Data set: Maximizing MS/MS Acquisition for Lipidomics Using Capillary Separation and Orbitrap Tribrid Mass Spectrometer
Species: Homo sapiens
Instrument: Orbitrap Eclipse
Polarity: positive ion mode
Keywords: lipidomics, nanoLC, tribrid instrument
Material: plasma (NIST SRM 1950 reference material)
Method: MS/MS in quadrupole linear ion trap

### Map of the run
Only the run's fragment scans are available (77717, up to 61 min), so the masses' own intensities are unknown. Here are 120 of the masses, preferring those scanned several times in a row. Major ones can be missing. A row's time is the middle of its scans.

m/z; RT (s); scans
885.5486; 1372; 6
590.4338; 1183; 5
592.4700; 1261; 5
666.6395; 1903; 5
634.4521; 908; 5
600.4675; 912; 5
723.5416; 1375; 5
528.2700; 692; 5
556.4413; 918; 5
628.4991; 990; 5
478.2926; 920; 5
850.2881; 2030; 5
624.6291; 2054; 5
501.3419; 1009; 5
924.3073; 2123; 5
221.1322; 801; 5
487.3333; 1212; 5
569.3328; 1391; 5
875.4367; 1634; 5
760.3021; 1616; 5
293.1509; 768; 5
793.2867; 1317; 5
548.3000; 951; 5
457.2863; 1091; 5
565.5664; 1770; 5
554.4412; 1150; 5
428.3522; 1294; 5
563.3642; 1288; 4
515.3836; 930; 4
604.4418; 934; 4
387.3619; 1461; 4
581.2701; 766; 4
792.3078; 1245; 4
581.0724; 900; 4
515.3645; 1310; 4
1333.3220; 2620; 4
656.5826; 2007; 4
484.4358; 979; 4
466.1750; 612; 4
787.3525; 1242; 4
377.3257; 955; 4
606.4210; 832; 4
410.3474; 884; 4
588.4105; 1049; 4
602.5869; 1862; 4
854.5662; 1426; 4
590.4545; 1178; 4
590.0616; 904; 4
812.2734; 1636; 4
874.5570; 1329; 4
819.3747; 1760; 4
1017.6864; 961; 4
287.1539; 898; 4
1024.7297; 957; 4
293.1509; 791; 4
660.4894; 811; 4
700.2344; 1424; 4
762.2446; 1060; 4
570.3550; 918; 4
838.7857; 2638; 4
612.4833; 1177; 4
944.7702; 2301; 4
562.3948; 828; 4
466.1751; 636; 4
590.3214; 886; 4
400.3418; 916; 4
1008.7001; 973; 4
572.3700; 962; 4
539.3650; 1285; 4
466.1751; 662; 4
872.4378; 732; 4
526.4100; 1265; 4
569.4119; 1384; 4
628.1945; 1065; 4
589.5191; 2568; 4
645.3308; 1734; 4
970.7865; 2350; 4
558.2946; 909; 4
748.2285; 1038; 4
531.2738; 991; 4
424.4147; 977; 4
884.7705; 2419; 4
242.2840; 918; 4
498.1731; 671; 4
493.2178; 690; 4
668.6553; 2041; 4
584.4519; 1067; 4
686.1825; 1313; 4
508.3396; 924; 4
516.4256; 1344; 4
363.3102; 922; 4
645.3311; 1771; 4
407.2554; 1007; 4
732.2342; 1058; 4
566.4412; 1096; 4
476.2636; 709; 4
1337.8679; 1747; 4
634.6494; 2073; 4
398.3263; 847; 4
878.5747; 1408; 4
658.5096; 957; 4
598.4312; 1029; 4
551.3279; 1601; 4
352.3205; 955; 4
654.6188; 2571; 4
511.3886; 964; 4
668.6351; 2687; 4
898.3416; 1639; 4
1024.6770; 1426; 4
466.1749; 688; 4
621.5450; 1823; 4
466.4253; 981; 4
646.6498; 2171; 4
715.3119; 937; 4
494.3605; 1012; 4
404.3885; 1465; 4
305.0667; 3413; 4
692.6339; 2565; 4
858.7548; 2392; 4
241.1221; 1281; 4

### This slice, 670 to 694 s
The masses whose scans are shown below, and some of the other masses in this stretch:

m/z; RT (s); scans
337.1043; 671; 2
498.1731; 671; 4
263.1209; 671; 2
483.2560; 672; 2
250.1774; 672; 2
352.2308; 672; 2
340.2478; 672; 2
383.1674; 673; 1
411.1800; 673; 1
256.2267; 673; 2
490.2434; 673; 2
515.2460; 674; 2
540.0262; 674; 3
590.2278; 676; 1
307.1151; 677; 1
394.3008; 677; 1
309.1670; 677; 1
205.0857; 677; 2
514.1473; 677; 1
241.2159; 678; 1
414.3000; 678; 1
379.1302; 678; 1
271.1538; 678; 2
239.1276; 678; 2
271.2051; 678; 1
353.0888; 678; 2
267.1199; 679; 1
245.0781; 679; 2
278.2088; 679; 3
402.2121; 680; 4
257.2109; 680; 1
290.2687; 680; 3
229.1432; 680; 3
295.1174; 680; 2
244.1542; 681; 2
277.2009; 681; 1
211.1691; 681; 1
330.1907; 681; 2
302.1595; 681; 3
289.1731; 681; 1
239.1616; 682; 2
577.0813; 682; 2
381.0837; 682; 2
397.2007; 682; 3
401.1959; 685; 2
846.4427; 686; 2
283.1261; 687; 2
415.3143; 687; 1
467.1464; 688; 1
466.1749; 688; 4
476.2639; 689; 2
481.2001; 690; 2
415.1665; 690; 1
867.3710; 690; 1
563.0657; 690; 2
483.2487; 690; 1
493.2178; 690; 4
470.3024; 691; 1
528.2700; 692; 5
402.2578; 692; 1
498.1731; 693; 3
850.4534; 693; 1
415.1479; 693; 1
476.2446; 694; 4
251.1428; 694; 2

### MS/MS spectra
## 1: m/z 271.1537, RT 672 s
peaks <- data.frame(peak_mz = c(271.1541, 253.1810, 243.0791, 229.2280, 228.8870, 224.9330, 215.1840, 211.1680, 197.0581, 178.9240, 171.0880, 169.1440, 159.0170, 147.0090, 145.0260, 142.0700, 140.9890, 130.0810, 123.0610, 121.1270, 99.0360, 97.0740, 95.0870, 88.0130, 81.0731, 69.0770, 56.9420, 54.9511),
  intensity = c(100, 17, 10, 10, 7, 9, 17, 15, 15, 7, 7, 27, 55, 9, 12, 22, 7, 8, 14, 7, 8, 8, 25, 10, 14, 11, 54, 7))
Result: Unknown.

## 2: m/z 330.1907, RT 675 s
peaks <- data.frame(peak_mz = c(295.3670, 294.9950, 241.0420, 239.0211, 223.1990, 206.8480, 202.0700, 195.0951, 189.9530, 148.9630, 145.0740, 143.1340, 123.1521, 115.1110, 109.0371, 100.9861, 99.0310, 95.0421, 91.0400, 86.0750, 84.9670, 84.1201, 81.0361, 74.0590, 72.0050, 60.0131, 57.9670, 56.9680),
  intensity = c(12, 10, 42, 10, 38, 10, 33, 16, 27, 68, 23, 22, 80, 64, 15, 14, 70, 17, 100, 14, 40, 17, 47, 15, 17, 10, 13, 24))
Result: Unassigned.

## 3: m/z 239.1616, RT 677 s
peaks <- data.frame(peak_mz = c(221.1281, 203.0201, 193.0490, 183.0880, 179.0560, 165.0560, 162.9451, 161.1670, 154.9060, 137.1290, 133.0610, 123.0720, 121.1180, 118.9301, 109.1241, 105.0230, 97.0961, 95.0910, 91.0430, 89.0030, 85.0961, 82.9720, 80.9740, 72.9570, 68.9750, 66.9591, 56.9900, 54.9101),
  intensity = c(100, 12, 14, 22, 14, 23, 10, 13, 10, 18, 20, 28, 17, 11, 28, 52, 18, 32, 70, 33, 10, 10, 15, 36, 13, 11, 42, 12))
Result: Unknown.

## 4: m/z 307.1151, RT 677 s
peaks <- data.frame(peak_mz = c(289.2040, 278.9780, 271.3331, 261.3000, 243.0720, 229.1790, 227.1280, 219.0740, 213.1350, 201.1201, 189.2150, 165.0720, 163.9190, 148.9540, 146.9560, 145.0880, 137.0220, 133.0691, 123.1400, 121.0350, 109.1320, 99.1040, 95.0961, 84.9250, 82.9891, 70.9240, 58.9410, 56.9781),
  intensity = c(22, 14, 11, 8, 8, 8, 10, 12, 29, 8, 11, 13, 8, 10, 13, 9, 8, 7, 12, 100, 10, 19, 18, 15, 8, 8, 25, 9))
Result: Best ion formula, uncertain: C14H20NaO6+. Another ion of the same compound would help confirm this.

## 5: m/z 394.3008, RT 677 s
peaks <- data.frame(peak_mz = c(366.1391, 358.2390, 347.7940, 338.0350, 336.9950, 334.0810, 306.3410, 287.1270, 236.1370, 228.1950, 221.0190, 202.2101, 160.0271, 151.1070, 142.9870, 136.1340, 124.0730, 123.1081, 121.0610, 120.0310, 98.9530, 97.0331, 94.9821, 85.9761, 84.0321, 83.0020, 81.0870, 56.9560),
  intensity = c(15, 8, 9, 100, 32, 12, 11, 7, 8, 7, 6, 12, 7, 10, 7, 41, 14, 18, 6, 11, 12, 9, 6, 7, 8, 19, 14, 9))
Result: Unknown.

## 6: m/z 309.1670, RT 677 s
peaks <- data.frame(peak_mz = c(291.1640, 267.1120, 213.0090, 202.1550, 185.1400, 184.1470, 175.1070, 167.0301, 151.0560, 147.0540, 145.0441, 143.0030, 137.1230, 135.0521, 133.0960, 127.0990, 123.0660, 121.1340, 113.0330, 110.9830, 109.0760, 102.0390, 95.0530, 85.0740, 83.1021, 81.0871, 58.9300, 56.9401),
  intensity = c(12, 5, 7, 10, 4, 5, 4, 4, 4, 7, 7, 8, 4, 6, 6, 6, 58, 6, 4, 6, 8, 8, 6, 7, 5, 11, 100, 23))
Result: No confident match or formula.

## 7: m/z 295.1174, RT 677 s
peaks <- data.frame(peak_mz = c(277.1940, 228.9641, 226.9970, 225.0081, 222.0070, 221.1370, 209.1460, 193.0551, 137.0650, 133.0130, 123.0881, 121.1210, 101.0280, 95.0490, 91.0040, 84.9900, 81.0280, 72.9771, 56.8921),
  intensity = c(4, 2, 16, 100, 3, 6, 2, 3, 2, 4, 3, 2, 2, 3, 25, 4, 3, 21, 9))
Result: Likely siloxane background ion. A better scan would help confirm this. Estimated probability 0.93.

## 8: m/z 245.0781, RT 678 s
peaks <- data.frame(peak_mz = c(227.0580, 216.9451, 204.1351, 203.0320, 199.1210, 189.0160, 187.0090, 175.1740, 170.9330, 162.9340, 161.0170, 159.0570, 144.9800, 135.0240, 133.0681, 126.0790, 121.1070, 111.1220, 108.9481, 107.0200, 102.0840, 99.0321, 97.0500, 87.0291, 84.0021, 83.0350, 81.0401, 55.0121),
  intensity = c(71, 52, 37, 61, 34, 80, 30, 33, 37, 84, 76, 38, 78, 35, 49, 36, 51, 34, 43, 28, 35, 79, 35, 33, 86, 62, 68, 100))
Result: Best ion formula, uncertain: C12H14NaO4+. A better scan would help confirm this. Much of the strong signal is not assigned to this ion.

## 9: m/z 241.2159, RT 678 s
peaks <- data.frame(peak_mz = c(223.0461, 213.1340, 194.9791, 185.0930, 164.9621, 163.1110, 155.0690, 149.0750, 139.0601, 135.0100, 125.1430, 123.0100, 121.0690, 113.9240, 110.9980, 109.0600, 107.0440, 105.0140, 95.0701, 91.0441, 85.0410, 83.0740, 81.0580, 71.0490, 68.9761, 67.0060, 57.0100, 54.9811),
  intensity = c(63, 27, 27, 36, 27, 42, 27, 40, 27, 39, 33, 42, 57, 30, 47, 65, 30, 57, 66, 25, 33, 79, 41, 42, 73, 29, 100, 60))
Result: No confident match or formula.

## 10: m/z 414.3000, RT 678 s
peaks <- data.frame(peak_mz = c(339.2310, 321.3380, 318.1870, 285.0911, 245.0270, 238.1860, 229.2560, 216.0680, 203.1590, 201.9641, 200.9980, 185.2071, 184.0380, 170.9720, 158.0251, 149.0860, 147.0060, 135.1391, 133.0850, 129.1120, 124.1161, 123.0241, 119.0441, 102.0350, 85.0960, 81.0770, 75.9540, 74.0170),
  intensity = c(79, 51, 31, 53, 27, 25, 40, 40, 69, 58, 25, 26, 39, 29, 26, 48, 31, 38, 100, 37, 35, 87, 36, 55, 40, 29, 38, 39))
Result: Best ion formula, uncertain: C26H40NO3+.

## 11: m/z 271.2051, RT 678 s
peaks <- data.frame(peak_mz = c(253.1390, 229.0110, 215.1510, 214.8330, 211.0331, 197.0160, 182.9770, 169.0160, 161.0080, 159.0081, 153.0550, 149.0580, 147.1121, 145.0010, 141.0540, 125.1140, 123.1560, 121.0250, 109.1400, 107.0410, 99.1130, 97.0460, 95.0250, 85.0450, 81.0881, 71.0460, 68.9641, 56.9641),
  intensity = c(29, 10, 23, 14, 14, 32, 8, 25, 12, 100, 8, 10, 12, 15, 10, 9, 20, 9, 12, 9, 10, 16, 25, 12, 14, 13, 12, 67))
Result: No confident match or formula.

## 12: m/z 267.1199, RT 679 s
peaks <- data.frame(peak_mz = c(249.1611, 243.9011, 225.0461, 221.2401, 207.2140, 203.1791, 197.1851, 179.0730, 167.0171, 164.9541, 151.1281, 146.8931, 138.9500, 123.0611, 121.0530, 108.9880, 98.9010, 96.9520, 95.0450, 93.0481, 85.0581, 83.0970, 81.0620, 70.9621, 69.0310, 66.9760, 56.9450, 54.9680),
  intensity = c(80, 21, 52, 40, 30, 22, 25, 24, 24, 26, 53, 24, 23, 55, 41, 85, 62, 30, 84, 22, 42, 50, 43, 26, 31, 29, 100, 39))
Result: No annotation.

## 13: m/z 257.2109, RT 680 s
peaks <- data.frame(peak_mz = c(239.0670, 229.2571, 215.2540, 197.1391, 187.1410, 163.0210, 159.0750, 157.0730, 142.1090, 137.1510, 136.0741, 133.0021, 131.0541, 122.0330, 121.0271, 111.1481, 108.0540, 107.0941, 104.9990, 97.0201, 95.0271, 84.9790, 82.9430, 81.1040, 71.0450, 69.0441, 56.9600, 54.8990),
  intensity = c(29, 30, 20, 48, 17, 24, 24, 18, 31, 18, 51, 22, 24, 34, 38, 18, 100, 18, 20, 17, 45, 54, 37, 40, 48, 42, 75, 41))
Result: No confident match or formula.

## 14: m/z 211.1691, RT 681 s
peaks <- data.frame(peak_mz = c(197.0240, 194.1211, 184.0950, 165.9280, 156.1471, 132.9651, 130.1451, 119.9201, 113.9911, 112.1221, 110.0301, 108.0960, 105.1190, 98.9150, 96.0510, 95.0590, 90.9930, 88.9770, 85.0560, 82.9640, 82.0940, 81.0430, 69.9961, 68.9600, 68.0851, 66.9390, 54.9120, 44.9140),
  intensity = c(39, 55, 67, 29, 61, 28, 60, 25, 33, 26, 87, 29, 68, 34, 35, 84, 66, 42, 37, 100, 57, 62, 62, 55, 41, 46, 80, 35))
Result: Best ion formula, uncertain: C13H23O2+. Much of the strong signal is not assigned to this ion.

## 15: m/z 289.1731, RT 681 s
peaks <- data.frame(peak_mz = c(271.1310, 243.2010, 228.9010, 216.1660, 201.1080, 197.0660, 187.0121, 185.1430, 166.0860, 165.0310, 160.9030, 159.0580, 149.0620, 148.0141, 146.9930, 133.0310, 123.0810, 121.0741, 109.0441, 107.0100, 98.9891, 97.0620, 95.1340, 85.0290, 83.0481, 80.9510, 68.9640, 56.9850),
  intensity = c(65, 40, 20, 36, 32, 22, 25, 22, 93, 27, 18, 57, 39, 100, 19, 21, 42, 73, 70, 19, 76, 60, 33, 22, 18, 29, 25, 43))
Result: No confident match or formula.

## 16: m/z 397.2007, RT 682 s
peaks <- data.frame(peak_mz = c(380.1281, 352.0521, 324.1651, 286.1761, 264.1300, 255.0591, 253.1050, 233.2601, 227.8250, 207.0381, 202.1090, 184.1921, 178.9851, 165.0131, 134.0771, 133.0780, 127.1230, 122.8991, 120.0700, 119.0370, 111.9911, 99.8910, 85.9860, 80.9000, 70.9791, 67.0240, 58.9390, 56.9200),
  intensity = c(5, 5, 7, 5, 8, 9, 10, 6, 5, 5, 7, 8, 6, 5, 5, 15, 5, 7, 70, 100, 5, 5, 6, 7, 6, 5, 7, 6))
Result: Ion formula C24H29O5+; adduct and structure open. A better scan would help confirm this. Much of the strong signal is not assigned to this ion.

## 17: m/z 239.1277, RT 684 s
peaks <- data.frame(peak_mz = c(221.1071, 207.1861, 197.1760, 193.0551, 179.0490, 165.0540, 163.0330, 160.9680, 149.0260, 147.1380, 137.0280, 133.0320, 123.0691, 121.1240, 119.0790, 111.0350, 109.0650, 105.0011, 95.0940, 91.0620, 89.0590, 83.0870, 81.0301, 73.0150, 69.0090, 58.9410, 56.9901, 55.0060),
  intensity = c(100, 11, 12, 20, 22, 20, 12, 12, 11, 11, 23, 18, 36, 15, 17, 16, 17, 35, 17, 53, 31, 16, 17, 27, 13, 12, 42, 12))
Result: Not annotated.

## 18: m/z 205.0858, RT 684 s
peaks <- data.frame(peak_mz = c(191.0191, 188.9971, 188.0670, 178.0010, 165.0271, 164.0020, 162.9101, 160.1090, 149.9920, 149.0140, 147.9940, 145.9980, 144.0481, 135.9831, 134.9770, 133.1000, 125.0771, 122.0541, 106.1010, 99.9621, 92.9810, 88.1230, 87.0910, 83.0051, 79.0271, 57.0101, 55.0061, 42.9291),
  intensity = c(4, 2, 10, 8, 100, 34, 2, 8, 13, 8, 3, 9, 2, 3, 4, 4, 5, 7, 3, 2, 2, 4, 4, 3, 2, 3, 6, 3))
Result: Best ion formula, uncertain: C12H13O3+. Another ion of the same compound would help confirm this. Much of the strong signal is not assigned to this ion.

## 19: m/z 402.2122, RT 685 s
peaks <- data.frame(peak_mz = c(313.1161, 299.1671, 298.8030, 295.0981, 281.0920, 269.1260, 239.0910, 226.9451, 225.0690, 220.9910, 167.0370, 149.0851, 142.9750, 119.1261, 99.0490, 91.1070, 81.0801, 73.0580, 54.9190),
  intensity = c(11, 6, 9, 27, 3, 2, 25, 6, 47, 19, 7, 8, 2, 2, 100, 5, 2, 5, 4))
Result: Likely siloxane background ion. A better scan would help confirm this. Estimated probability 0.93.

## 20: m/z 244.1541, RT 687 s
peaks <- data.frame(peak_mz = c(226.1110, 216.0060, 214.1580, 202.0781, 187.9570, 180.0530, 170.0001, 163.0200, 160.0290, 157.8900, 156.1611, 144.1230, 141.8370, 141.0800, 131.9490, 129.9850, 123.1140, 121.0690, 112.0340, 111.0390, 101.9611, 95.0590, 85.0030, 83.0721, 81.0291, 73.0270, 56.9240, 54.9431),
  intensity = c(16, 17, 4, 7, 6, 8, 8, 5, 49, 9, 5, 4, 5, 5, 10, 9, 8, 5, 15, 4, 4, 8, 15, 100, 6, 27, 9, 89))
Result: Best ion formula, uncertain: C12H22NO4+. Much of the strong signal is not assigned to this ion.

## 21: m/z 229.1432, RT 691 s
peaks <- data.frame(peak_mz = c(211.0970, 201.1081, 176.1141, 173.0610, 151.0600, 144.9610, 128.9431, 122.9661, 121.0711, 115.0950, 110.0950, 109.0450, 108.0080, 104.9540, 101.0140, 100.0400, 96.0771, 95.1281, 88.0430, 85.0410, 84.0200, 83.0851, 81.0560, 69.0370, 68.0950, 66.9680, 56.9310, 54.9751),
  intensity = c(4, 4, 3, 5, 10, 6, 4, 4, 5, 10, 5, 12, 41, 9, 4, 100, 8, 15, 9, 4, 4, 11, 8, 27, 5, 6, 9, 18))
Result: Neutral losses: C6H10O4 to 83.0851.

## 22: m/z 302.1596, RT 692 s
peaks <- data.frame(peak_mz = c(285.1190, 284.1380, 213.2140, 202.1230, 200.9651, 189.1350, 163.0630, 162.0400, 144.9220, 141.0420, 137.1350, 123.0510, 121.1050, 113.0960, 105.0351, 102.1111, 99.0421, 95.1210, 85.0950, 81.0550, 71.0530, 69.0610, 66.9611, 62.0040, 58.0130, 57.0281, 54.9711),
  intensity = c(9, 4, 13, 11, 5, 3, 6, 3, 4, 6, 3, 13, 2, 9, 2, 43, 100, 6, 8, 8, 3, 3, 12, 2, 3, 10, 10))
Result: Ion formula C14H24NO6+; adduct and structure open. A better scan would help confirm this. Much of the strong signal is not assigned to this ion.

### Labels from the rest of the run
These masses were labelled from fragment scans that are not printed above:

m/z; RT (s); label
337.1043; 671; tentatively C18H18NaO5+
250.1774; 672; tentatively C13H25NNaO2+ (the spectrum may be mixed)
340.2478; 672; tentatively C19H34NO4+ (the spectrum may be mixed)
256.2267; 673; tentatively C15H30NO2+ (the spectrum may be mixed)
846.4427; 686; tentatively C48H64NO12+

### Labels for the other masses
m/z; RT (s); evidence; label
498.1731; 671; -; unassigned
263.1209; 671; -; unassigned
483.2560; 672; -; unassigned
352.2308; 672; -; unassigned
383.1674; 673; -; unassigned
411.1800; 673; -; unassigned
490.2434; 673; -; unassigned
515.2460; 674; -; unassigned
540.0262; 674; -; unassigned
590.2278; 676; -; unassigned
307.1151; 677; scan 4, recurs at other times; tentatively C14H20NaO6+ (perhaps background, or a peak's tail)
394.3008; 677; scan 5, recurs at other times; unassigned (perhaps background, or a peak's tail)
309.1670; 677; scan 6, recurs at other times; unassigned (perhaps background, or a peak's tail)
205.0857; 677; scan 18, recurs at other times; tentatively C12H13O3+ (the spectrum may be mixed) (perhaps background, or a peak's tail)
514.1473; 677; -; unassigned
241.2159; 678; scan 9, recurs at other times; unassigned (perhaps background, or a peak's tail)
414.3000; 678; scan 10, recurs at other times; tentatively C26H40NO3+ (perhaps background, or a peak's tail)
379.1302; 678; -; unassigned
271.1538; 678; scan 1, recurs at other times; unassigned (perhaps background, or a peak's tail)
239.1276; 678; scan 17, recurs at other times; unassigned (perhaps background, or a peak's tail)
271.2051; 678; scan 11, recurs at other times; unassigned (perhaps background, or a peak's tail)
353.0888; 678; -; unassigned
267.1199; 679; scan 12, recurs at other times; unassigned (perhaps background, or a peak's tail)
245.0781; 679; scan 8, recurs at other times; tentatively C12H14NaO4+ (the spectrum may be mixed) (perhaps background, or a peak's tail)
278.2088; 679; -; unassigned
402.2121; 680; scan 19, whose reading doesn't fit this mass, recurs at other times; unassigned (perhaps background, or a peak's tail)
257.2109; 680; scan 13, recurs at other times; unassigned (perhaps background, or a peak's tail)
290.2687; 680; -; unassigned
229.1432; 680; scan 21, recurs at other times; unassigned (perhaps background, or a peak's tail)
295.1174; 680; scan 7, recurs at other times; probably a siloxane background ion (perhaps background, or a peak's tail)
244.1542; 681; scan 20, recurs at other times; tentatively C12H22NO4+ (the spectrum may be mixed) (perhaps background, or a peak's tail)
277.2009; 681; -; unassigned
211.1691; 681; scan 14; tentatively C13H23O2+ (the spectrum may be mixed)
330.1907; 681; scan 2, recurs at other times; unassigned (perhaps background, or a peak's tail)
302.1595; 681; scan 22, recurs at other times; probably C14H24NO6+ (the spectrum may be mixed) (perhaps background, or a peak's tail)
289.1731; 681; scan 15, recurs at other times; unassigned (perhaps background, or a peak's tail)
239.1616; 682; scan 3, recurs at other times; unassigned (perhaps background, or a peak's tail)
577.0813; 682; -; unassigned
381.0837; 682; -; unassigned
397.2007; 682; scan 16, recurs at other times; probably C24H29O5+ (the spectrum may be mixed) (perhaps background, or a peak's tail)
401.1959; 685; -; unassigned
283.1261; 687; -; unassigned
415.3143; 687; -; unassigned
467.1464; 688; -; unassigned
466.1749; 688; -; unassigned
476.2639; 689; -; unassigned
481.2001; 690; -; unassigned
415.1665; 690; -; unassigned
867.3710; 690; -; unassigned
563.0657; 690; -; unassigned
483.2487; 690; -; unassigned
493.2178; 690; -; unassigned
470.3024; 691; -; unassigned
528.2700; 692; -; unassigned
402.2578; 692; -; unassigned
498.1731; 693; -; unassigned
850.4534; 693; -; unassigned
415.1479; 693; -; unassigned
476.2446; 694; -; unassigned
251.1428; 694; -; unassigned